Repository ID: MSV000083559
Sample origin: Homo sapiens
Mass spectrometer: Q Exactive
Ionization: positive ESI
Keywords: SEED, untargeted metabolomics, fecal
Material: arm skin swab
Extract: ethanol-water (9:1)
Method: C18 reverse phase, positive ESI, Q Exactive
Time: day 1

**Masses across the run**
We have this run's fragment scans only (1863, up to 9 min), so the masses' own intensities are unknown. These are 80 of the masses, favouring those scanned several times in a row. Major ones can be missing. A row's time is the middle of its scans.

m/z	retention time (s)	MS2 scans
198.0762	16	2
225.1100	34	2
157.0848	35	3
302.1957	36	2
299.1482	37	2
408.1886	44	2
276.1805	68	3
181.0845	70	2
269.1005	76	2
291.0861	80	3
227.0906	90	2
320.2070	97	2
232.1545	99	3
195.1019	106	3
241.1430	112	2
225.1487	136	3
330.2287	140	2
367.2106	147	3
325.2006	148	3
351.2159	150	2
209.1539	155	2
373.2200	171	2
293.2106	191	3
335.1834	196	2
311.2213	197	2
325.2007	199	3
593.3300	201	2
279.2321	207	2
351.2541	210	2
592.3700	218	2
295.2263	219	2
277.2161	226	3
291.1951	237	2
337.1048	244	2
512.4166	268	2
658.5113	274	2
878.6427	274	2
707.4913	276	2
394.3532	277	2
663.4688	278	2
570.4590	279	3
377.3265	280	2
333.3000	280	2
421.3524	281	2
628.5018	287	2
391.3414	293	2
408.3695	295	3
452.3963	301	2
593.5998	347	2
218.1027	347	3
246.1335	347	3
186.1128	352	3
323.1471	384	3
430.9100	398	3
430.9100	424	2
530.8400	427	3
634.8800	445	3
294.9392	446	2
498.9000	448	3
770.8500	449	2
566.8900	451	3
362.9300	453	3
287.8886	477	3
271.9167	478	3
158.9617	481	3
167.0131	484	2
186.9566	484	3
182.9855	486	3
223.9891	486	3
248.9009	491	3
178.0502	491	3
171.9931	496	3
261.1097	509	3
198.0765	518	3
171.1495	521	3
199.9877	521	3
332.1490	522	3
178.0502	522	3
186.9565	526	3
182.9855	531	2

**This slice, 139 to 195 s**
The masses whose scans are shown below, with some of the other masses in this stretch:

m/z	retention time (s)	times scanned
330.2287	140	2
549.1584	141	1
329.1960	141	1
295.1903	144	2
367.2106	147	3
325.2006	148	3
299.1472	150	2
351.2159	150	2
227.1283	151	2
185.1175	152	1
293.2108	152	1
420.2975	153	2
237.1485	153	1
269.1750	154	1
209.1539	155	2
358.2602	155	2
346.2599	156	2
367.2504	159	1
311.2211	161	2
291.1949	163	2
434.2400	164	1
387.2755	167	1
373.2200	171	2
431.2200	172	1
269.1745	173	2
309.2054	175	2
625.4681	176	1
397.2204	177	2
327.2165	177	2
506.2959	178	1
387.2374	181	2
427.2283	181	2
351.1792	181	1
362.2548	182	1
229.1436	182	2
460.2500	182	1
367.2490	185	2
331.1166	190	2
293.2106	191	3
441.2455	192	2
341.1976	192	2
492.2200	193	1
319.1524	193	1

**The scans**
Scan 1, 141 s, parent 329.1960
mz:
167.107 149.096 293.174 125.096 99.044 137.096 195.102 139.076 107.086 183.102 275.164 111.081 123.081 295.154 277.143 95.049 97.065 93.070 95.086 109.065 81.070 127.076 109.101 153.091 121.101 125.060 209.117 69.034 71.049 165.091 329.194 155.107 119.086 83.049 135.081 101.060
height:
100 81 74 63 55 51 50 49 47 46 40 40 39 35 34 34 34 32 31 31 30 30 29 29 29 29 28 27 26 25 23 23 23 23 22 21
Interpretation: Best ion formula, uncertain: C17H29O6+. This ion alone may not settle the call. (p = 0.88).
Peak assignments:
  69.034: C4H5O+
  71.049: C4H7O+
  81.070: C6H9+
  83.049: C5H7O+
  93.070: C7H9+
  95.049: C6H7O+
  95.086: C7H11+
  97.065: C6H9O+
  99.044: C5H7O2+
  101.060: C5H9O2+
  107.086: C8H11+
  109.065: C7H9O+
  109.101: C8H13+
  111.081: C7H11O+
  119.086: C9H11+
  121.101: C9H13+
  125.060: C7H9O2+
  125.096: C8H13O+
  127.076: C7H11O2+
  135.081: C9H11O+ (loss of C8H18O5)
  137.096: C9H13O+ (loss of C8H16O5)
  139.076: C8H11O2+ (loss of C9H18O4)
  149.096: C10H13O+ (loss of C7H16O5)
  153.091: C9H13O2+ (loss of C8H16O4)
  155.107: C9H15O2+ (loss of C8H14O4)
  165.091: C10H13O2+ (loss of C7H16O4)
  167.107: C10H15O2+ (loss of C7H14O4)
  183.102: C10H15O3+ (loss of C7H14O3)
  195.102: C11H15O3+ (loss of C6H14O3)
  209.117: C12H17O3+ (loss of C5H12O3)
  275.164: C17H23O3+ (loss of 3 H2O)
  277.143: C16H21O4+
  293.174: C17H25O4+ (loss of 2 H2O)
  295.154: C16H23O5+
  329.194: C17H29O6+ precursor

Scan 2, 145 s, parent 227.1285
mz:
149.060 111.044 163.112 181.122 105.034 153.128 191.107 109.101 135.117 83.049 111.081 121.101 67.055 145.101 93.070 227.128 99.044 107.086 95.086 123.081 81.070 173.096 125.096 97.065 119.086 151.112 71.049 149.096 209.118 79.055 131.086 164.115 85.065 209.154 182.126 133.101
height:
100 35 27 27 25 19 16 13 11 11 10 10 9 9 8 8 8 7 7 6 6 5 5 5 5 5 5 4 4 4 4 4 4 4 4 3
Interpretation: Composition C12H19O4+; not identified further. (p = 1.00).
Peak assignments:
  67.055: C5H7+ (loss of C7H12O4)
  71.049: C4H7O+ (loss of C8H12O3)
  79.055: C6H7+ (loss of C6H12O4)
  81.070: C6H9+ (loss of C6H10O4)
  83.049: C5H7O+ (loss of C7H12O3)
  93.070: C7H9+ (loss of C5H10O4)
  95.086: C7H11+ (loss of C5H8O4)
  97.065: C6H9O+ (loss of C6H10O3)
  99.044: C5H7O2+ (loss of C7H12O2)
  105.034: C7H5O+
  107.086: C8H11+ (loss of C4H8O4)
  109.101: C8H13+ (loss of C4H6O4)
  111.044: C6H7O2+ (loss of C6H12O2)
  111.081: C7H11O+ (loss of C5H8O3)
  119.086: C9H11+ (loss of C3H8O4)
  121.101: C9H13+ (loss of C3H6O4)
  125.096: C8H13O+ (loss of C4H6O3)
  131.086: C10H11+
  135.117: C10H15+ (loss of C2H4O4)
  145.101: C11H13+
  149.060: C9H9O2+
  149.096: C10H13O+ (loss of C2H6O3)
  151.112: C10H15O+ (loss of C2H4O3)
  153.128: C10H17O+ (loss of C2H2O3)
  163.112: C11H15O+ (loss of CH2O2 + H2O)
  173.096: C12H13O+ (loss of 3 H2O)
  181.122: C11H17O2+ (loss of CH2O2)
  191.107: C12H15O2+ (loss of 2 H2O)
  209.118: C12H17O3+ (loss of H2O)
  227.128: C12H19O4+ precursor

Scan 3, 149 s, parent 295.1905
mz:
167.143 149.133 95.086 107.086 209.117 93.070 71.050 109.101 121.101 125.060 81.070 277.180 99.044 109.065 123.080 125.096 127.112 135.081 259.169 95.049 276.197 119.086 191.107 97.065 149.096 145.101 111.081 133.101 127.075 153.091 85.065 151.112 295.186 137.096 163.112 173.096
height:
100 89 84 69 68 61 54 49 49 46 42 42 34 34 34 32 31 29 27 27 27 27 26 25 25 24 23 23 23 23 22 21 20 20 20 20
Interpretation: Composition C17H27O4+; not identified further. (p = 0.99).
Peak assignments:
  71.050: C4H7O+
  81.070: C6H9+
  85.065: C5H9O+
  93.070: C7H9+
  95.049: C6H7O+
  95.086: C7H11+
  97.065: C6H9O+ (loss of C11H18O3)
  99.044: C5H7O2+ (loss of C12H20O2)
  107.086: C8H11+ (loss of C9H16O4)
  109.065: C7H9O+ (loss of C10H18O3)
  109.101: C8H13+ (loss of C9H14O4)
  111.081: C7H11O+ (loss of C10H16O3)
  119.086: C9H11+ (loss of C8H16O4)
  121.101: C9H13+ (loss of C8H14O4)
  125.060: C7H9O2+ (loss of C10H18O2)
  125.096: C8H13O+ (loss of C9H14O3)
  127.075: C7H11O2+ (loss of C10H16O2)
  127.112: C8H15O+ (loss of C9H12O3)
  133.101: C10H13+ (loss of C7H14O4)
  135.081: C9H11O+ (loss of C8H16O3)
  137.096: C9H13O+ (loss of C8H14O3)
  145.101: C11H13+ (loss of C6H14O4)
  149.096: C10H13O+ (loss of C7H14O3)
  149.133: C11H17+ (loss of C6H10O4)
  151.112: C10H15O+ (loss of C7H12O3)
  153.091: C9H13O2+ (loss of C8H14O2)
  163.112: C11H15O+ (loss of C6H12O3)
  167.143: C11H19O+ (loss of C6H8O3)
  191.107: C12H15O2+ (loss of C5H12O2)
  209.117: C12H17O3+ (loss of C5H10O)
  259.169: C17H23O2+ (loss of 2 H2O)
  277.180: C17H25O3+ (loss of H2O)

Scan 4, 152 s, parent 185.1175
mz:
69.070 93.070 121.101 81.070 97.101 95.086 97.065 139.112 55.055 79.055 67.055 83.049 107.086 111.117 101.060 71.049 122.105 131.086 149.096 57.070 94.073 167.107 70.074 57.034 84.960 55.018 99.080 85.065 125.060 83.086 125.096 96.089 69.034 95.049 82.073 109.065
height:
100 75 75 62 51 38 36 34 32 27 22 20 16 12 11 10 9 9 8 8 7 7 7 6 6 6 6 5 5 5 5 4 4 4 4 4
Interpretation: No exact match. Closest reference: 10-Methoxy-10-oxodecanoic acid, COC(=O)CCCCCCCCC(=O)O ([M+H-H2O]+ 199.1329), shifted by -14.0157 (-CH2). That gives C10H17O3+. The scaffold is a hypothesis.
Peak assignments:
  55.018: C3H3O+ (loss of C7H14O2)
  55.055: C4H7+ (loss of C6H10O3)
  57.034: C3H5O+ (loss of C7H12O2)
  57.070: C4H9+ (loss of C6H8O3)
  67.055: C5H7+ (loss of C5H10O3)
  69.034: C4H5O+ (loss of C6H12O2)
  69.070: C5H9+ (loss of C5H8O3)
  71.049: C4H7O+ (loss of C6H10O2)
  79.055: C6H7+ (loss of C4H10O3)
  81.070: C6H9+ (loss of C4H8O3)
  83.049: C5H7O+ (loss of C5H10O2)
  83.086: C6H11+ (loss of C4H6O3)
  93.070: C7H9+ (loss of C3H8O3)
  95.086: C7H11+ (loss of C3H6O3)
  97.065: C6H9O+ (loss of C4H8O2)
  97.101: C7H13+ (loss of C3H4O3)
  107.086: C8H11+ (loss of C2H6O3)
  111.117: C8H15+ (loss of C2H2O3)
  121.101: C9H13+ (loss of CH2O2 + H2O)
  125.096: C8H13O+ (loss of C2H4O2)
  131.086: C10H11+ (loss of 3 H2O)
  139.112: C9H15O+ (loss of CH2O2)
  149.096: C10H13O+ (loss of 2 H2O)

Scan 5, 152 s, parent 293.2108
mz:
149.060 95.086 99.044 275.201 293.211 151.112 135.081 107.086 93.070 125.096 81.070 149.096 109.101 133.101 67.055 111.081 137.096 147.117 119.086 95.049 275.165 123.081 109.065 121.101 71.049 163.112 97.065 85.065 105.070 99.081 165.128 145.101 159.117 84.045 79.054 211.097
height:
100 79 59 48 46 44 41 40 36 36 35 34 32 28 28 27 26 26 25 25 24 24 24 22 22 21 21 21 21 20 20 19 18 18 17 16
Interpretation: Best ion formula, uncertain: C18H29O3+. (p = 0.80).
Peak assignments:
  67.055: C5H7+
  71.049: C4H7O+
  79.054: C6H7+
  81.070: C6H9+
  85.065: C5H9O+
  93.070: C7H9+
  95.049: C6H7O+ (loss of C12H22O2)
  95.086: C7H11+ (loss of C11H18O3)
  97.065: C6H9O+ (loss of C12H20O2)
  99.044: C5H7O2+ (loss of C13H22O)
  99.081: C6H11O+ (loss of C12H18O2)
  105.070: C8H9+ (loss of C10H20O3)
  107.086: C8H11+ (loss of C10H18O3)
  109.065: C7H9O+ (loss of C11H20O2)
  109.101: C8H13+ (loss of C10H16O3)
  111.081: C7H11O+ (loss of C11H18O2)
  119.086: C9H11+ (loss of C9H18O3)
  121.101: C9H13+ (loss of C9H16O3)
  125.096: C8H13O+ (loss of C10H16O2)
  133.101: C10H13+ (loss of C8H16O3)
  135.081: C9H11O+ (loss of C9H18O2)
  137.096: C9H13O+ (loss of C9H16O2)
  145.101: C11H13+ (loss of C7H16O3)
  147.117: C11H15+ (loss of C7H14O3)
  149.060: C9H9O2+ (loss of C9H20O)
  149.096: C10H13O+ (loss of C8H16O2)
  151.112: C10H15O+ (loss of C8H14O2)
  159.117: C12H15+ (loss of C6H14O3)
  163.112: C11H15O+ (loss of C7H14O2)
  165.128: C11H17O+ (loss of C7H12O2)
  275.201: C18H27O2+ (loss of H2O)
  293.211: C18H29O3+ precursor

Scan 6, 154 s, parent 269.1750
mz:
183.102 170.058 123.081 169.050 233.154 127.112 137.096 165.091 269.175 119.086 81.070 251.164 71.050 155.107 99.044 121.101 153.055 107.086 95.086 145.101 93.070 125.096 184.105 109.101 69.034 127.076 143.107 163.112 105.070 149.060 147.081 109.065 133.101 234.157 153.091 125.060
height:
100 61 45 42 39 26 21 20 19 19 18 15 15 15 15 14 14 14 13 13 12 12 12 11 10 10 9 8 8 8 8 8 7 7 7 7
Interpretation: Composition C15H25O4+; not identified further. (p = 1.00).
Peak assignments:
  69.034: C4H5O+
  71.050: C4H7O+ (loss of C11H18O3)
  81.070: C6H9+ (loss of C9H16O4)
  93.070: C7H9+ (loss of C8H16O4)
  95.086: C7H11+ (loss of C8H14O4)
  99.044: C5H7O2+ (loss of C10H18O2)
  105.070: C8H9+ (loss of C7H16O4)
  107.086: C8H11+ (loss of C7H14O4)
  109.065: C7H9O+ (loss of C8H16O3)
  109.101: C8H13+ (loss of C7H12O4)
  119.086: C9H11+ (loss of C6H14O4)
  121.101: C9H13+ (loss of C6H12O4)
  125.060: C7H9O2+ (loss of C8H16O2)
  125.096: C8H13O+ (loss of C7H12O3)
  127.076: C7H11O2+ (loss of C8H14O2)
  127.112: C8H15O+ (loss of C7H10O3)
  133.101: C10H13+ (loss of C5H12O4)
  137.096: C9H13O+ (loss of C6H12O3)
  143.107: C8H15O2+ (loss of C7H10O2)
  145.101: C11H13+
  147.081: C10H11O+
  153.055: C8H9O3+ (loss of C7H16O)
  153.091: C9H13O2+ (loss of C6H12O2)
  155.107: C9H15O2+ (loss of C6H10O2)
  163.112: C11H15O+ (loss of C4H10O3)
  165.091: C10H13O2+ (loss of C5H12O2)
  169.050: C8H9O4+ (loss of C7H16)
  170.058: C8H10O4+•
  183.102: C10H15O3+ (loss of C5H10O)
  233.154: C15H21O2+ (loss of 2 H2O)
  251.164: C15H23O3+ (loss of H2O)
  269.175: C15H25O4+ precursor

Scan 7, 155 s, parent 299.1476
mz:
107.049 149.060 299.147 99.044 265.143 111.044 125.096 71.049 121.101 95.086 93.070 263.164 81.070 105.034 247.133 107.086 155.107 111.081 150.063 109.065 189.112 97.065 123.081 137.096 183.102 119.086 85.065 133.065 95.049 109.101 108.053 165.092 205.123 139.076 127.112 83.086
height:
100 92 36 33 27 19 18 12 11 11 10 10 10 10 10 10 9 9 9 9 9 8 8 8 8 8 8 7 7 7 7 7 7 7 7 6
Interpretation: Composition C15H23O6+; not identified further. This ion alone may not settle the call. (p = 0.91).
Peak assignments:
  71.049: C4H7O+
  81.070: C6H9+
  83.086: C6H11+
  85.065: C5H9O+
  93.070: C7H9+
  95.049: C6H7O+
  95.086: C7H11+
  97.065: C6H9O+
  99.044: C5H7O2+
  105.034: C7H5O+ (loss of C8H18O5)
  107.049: C7H7O+ (loss of C8H16O5)
  107.086: C8H11+ (loss of C7H12O6)
  109.065: C7H9O+ (loss of C8H14O5)
  109.101: C8H13+ (loss of C7H10O6)
  111.044: C6H7O2+ (loss of C9H16O4)
  111.081: C7H11O+ (loss of C8H12O5)
  119.086: C9H11+ (loss of C6H12O6)
  121.101: C9H13+ (loss of C6H10O6)
  125.096: C8H13O+ (loss of C7H10O5)
  127.112: C8H15O+ (loss of C7H8O5)
  133.065: C9H9O+ (loss of C6H14O5)
  137.096: C9H13O+ (loss of C6H10O5)
  139.076: C8H11O2+ (loss of C7H12O4)
  149.060: C9H9O2+ (loss of C6H14O4)
  155.107: C9H15O2+ (loss of C6H8O4)
  165.092: C10H13O2+ (loss of C5H10O4)
  183.102: C10H15O3+ (loss of C5H8O3)
  189.112: C9H17O4+ (loss of C6H6O2)
  205.123: C13H17O2+ (loss of C2H6O4)
  299.147: C15H23O6+ precursor

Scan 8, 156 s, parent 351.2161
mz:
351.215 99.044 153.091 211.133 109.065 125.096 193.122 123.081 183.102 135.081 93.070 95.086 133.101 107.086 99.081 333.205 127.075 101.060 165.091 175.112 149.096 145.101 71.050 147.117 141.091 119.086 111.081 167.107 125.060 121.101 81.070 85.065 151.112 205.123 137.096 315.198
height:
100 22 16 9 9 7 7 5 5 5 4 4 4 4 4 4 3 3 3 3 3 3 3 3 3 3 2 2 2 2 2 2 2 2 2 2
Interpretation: Composition C20H31O5+; not identified further. (p = 1.00).
Peak assignments:
  71.050: C4H7O+
  81.070: C6H9+
  85.065: C5H9O+
  93.070: C7H9+
  95.086: C7H11+
  99.044: C5H7O2+
  99.081: C6H11O+
  101.060: C5H9O2+
  107.086: C8H11+
  109.065: C7H9O+
  111.081: C7H11O+
  119.086: C9H11+
  121.101: C9H13+
  125.060: C7H9O2+
  125.096: C8H13O+
  127.075: C7H11O2+
  133.101: C10H13+
  135.081: C9H11O+
  137.096: C9H13O+
  141.091: C8H13O2+
  145.101: C11H13+
  147.117: C11H15+
  149.096: C10H13O+
  151.112: C10H15O+
  153.091: C9H13O2+ (loss of C11H18O3)
  165.091: C10H13O2+ (loss of C10H18O3)
  167.107: C10H15O2+ (loss of C10H16O3)
  175.112: C12H15O+ (loss of C8H16O4)
  183.102: C10H15O3+ (loss of C10H16O2)
  193.122: C12H17O2+ (loss of C8H14O3)
  205.123: C13H17O2+ (loss of C7H14O3)
  211.133: C12H19O3+ (loss of C8H12O2)
  315.198: C20H27O3+ (loss of 2 H2O)
  333.205: C20H29O4+ (loss of H2O)
  351.215: C20H31O5+ precursor

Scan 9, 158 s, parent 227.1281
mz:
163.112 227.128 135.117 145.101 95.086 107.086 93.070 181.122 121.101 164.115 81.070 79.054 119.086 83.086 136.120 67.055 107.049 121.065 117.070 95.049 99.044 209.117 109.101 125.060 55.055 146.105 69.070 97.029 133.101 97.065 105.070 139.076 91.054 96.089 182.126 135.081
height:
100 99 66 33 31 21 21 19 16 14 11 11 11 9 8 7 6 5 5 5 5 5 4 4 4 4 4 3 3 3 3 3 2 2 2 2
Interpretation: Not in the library, but it fragments like Dodecanedioic acid (O=C(O)CCCCCCCCCCC(=O)O) offset by -4.0313 = -H4. Ion C12H19O4+, neutral C12H18O4. Treat the relationship as a lead only.
Peak assignments:
  55.055: C4H7+ (loss of C8H12O4)
  67.055: C5H7+ (loss of C7H12O4)
  69.070: C5H9+ (loss of C7H10O4)
  79.054: C6H7+ (loss of C6H12O4)
  81.070: C6H9+ (loss of C6H10O4)
  83.086: C6H11+ (loss of C6H8O4)
  91.054: C7H7+ (loss of C5H12O4)
  93.070: C7H9+ (loss of C5H10O4)
  95.049: C6H7O+ (loss of C6H12O3)
  95.086: C7H11+ (loss of C5H8O4)
  97.029: C5H5O2+ (loss of C7H14O2)
  97.065: C6H9O+ (loss of C6H10O3)
  105.070: C8H9+ (loss of C4H10O4)
  107.049: C7H7O+ (loss of C5H12O3)
  107.086: C8H11+ (loss of C4H8O4)
  109.101: C8H13+ (loss of C4H6O4)
  117.070: C9H9+
  119.086: C9H11+ (loss of C3H8O4)
  121.065: C8H9O+ (loss of C4H10O3)
  121.101: C9H13+ (loss of C3H6O4)
  125.060: C7H9O2+ (loss of C5H10O2)
  133.101: C10H13+ (loss of C2H6O4)
  135.117: C10H15+ (loss of C2H4O4)
  145.101: C11H13+
  163.112: C11H15O+ (loss of CH2O2 + H2O)
  181.122: C11H17O2+ (loss of CH2O2)
  209.117: C12H17O3+ (loss of H2O)
  227.128: C12H19O4+ precursor

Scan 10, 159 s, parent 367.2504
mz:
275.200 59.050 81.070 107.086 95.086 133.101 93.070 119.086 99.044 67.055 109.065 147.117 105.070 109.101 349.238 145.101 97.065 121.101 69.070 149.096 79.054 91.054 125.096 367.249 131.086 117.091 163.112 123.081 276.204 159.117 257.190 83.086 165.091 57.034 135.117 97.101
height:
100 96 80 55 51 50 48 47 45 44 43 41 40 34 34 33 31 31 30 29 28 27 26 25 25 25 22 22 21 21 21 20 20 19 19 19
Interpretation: Composition C21H35O5+; not identified further. (p = 1.00).
Peak assignments:
  57.034: C3H5O+
  59.050: C3H7O+
  67.055: C5H7+
  69.070: C5H9+
  79.054: C6H7+
  81.070: C6H9+
  83.086: C6H11+
  91.054: C7H7+
  93.070: C7H9+
  95.086: C7H11+
  97.065: C6H9O+
  97.101: C7H13+
  99.044: C5H7O2+
  105.070: C8H9+
  107.086: C8H11+
  109.065: C7H9O+
  109.101: C8H13+
  117.091: C6H13O2+
  119.086: C9H11+
  121.101: C9H13+
  125.096: C8H13O+
  131.086: C10H11+
  133.101: C10H13+
  135.117: C10H15+
  145.101: C11H13+
  147.117: C11H15+
  149.096: C10H13O+
  159.117: C12H15+
  163.112: C11H15O+
  165.091: C10H13O2+
  257.190: C18H25O+
  275.200: C18H27O2+ (loss of C3H8O3)
  349.238: C21H33O4+ (loss of H2O)
  367.249: C21H35O5+ precursor

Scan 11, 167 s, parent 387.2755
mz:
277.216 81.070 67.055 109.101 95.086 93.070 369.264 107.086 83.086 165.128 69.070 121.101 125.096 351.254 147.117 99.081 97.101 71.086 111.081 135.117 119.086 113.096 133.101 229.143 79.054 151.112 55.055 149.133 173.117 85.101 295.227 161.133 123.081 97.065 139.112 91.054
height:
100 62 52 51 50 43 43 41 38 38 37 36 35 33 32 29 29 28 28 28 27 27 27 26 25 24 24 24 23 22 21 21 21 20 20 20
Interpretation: Likely formula C21H38O6 ([M+H]+, ion C21H39O6+). (p = 0.77).
Peak assignments:
  55.055: C4H7+
  67.055: C5H7+
  69.070: C5H9+
  71.086: C5H11+
  79.054: C6H7+
  81.070: C6H9+
  83.086: C6H11+
  85.101: C6H13+
  91.054: C7H7+
  93.070: C7H9+
  95.086: C7H11+
  97.065: C6H9O+
  97.101: C7H13+
  99.081: C6H11O+
  107.086: C8H11+
  109.101: C8H13+
  111.081: C7H11O+
  113.096: C7H13O+
  119.086: C9H11+
  121.101: C9H13+
  125.096: C8H13O+
  133.101: C10H13+
  135.117: C10H15+
  139.112: C9H15O+
  147.117: C11H15+
  149.133: C11H17+
  151.112: C10H15O+
  161.133: C12H17+
  165.128: C11H17O+
  173.117: C9H17O3+
  229.143: C12H21O4+ (loss of C9H18O2)
  277.216: C18H29O2+
  295.227: C18H31O3+ (loss of C3H8O3)
  351.254: C21H35O4+ (loss of 2 H2O)
  369.264: C21H37O5+ (loss of H2O)

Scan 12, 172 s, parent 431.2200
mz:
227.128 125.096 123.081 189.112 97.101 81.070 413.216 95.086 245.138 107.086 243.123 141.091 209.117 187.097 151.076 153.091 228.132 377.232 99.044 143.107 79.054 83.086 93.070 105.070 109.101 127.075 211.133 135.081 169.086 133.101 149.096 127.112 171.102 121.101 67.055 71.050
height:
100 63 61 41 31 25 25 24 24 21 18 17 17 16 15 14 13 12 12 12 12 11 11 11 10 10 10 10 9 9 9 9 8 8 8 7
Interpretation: Candidate ion formulas, none certain: C21H36O7P+ 0.44. Low-mass fragments fit 171.102 C9H15O3+, 133.101 C10H13+, 121.101 C9H13+, 109.101 C8H13+, 107.086 C8H11+, 105.070 C8H9+, 97.101 C7H13+, 95.086 C7H11+, 93.070 C7H9+, 83.086 C6H11+, 81.070 C6H9+, 79.054 C6H7+, 67.055 C5H7+.

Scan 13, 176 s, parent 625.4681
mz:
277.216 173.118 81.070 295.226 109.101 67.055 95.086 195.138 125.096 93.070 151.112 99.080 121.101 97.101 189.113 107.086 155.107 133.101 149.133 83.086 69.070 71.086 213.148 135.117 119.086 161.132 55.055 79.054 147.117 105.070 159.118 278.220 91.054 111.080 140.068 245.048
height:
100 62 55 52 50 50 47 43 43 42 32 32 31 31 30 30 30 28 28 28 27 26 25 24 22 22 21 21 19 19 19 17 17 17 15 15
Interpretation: Composition C36H65O8+; not identified further. (p = 0.96).
Peak assignments:
  55.055: C4H7+
  67.055: C5H7+
  69.070: C5H9+
  71.086: C5H11+
  79.054: C6H7+
  81.070: C6H9+
  83.086: C6H11+
  91.054: C7H7+
  93.070: C7H9+
  95.086: C7H11+
  97.101: C7H13+
  99.080: C6H11O+
  105.070: C8H9+
  107.086: C8H11+
  109.101: C8H13+
  111.080: C7H11O+
  119.086: C9H11+
  121.101: C9H13+
  125.096: C8H13O+
  133.101: C10H13+
  135.117: C10H15+
  147.117: C11H15+
  149.133: C11H17+
  151.112: C10H15O+
  155.107: C9H15O2+
  159.118: C12H15+
  161.132: C12H17+
  173.118: C9H17O3+
  189.113: C9H17O4+
  195.138: C12H19O2+
  213.148: C12H21O3+
  277.216: C18H29O2+
  295.226: C18H31O3+

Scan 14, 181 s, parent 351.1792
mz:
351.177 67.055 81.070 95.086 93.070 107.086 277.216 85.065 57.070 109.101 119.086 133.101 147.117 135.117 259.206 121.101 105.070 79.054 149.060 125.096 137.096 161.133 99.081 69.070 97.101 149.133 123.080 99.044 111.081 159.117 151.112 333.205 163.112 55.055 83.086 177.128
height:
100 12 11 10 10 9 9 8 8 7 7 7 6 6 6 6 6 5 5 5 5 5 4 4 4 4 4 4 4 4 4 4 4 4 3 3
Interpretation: Best ion formula, uncertain: C17H28NaO6+. This ion alone may not settle the call. (p = 0.79).
Peak assignments:
  55.055: C4H7+
  57.070: C4H9+
  67.055: C5H7+
  69.070: C5H9+
  79.054: C6H7+
  81.070: C6H9+
  83.086: C6H11+
  85.065: C5H9O+
  93.070: C7H9+
  95.086: C7H11+
  97.101: C7H13+
  99.044: C5H7O2+
  99.081: C6H11O+
  105.070: C8H9+
  107.086: C8H11+
  109.101: C8H13+
  111.081: C7H11O+
  119.086: C9H11+
  121.101: C9H13+
  125.096: C8H13O+
  133.101: C10H13+
  135.117: C10H15+
  137.096: C9H13O+
  147.117: C11H15+
  149.060: C9H9O2+
  149.133: C11H17+
  151.112: C10H15O+
  159.117: C12H15+
  161.133: C12H17+ (loss of C5H11NaO6)
  163.112: C11H15O+ (loss of C6H13NaO5)
  177.128: C12H17O+ (loss of C5H11NaO5)
  351.177: C17H28NaO6+ precursor

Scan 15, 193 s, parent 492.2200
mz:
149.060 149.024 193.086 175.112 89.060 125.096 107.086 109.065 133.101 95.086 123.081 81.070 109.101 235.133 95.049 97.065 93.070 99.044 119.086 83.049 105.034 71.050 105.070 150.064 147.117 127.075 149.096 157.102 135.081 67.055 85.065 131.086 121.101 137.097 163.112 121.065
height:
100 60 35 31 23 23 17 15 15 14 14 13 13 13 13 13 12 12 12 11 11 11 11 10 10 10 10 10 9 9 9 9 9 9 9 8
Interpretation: Likely formula C25H30O9 ([M+NH4]+, ion C25H34NO9+). (p = 0.76).
Peak assignments:
  67.055: C5H7+
  71.050: C4H7O+
  81.070: C6H9+
  83.049: C5H7O+
  85.065: C5H9O+
  89.060: C4H9O2+
  93.070: C7H9+
  95.049: C6H7O+
  95.086: C7H11+
  97.065: C6H9O+
  99.044: C5H7O2+
  105.034: C7H5O+
  105.070: C8H9+
  107.086: C8H11+
  109.065: C7H9O+
  109.101: C8H13+
  119.086: C9H11+
  121.065: C8H9O+
  121.101: C9H13+
  125.096: C8H13O+
  127.075: C7H11O2+
  131.086: C10H11+
  133.101: C10H13+
  135.081: C9H11O+
  137.097: C9H13O+
  147.117: C11H15+
  149.024: C8H5O3+
  149.060: C9H9O2+
  149.096: C10H13O+
  157.102: C12H13+
  163.112: C11H15O+
  175.112: C12H15O+
  193.086: C11H13O3+
  235.133: C14H19O3+
Structure candidates for C25H30O9 [M+NH4]+, most likely first:
  O=C(OCCOCCOCCOCCOCCOC(=O)c1ccccc1)C(=O)c1ccccc1, p=25%
  other, p=75%

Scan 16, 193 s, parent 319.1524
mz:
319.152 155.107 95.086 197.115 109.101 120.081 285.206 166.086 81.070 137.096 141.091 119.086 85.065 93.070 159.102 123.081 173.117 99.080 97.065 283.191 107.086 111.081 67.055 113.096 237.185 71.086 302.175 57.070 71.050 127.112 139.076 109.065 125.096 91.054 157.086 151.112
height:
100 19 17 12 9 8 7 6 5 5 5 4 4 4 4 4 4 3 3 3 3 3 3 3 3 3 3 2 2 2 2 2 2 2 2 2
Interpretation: Low-mass fragments fit 120.081 C8H10N+, 119.086 C9H11+, 109.101 C8H13+, 107.086 C8H11+, 95.086 C7H11+, 93.070 C7H9+, 91.054 C7H7+, 81.070 C6H9+, 71.086 C5H11+, 71.050 C4H7O+, 67.055 C5H7+, 57.070 C4H9+.

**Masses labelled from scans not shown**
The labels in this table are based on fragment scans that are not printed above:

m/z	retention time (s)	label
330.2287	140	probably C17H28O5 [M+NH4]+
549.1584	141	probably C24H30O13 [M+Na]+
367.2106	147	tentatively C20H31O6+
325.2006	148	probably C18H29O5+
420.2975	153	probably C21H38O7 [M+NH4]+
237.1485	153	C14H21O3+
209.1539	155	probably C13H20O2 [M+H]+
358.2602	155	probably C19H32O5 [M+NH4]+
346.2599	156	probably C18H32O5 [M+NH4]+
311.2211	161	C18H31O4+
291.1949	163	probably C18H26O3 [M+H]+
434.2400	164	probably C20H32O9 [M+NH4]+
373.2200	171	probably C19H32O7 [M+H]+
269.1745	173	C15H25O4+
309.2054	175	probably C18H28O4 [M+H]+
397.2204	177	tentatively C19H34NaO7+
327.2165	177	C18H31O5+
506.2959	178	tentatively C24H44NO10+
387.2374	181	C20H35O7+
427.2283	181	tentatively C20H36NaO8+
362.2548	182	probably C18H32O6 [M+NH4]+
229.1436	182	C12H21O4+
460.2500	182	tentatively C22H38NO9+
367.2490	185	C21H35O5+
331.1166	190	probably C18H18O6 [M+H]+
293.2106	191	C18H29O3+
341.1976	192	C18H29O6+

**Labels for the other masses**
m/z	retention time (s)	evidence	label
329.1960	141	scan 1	tentatively C17H29O6+
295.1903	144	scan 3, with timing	probably [M+H-H2O]+ of the molecule that gives 330.2287 (C17H28O5)
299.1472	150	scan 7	probably C15H23O6+
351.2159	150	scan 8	C20H31O5+
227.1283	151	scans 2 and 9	C12H19O4+
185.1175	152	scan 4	C10H17O3+
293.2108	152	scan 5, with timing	probably [M+H-2H2O]+ of the molecule that gives 346.2599 (C18H32O5)
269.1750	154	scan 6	C15H25O4+
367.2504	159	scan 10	C21H35O5+
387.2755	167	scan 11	probably C21H38O6 [M+H]+
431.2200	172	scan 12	no label
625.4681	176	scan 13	C36H65O8+
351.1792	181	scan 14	tentatively C17H28NaO6+
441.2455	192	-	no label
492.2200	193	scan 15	probably C25H30O9 [M+NH4]+
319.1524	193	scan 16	no label

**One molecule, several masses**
- At 140 s, 2 masses probably come from one molecule, C17H28O5: 330.2287 [M+NH4]+ and 295.1903 [M+H-H2O]+.
- At 156 s, 2 masses probably come from one molecule, C18H32O5: 346.2599 [M+NH4]+ and 293.2108 [M+H-2H2O]+.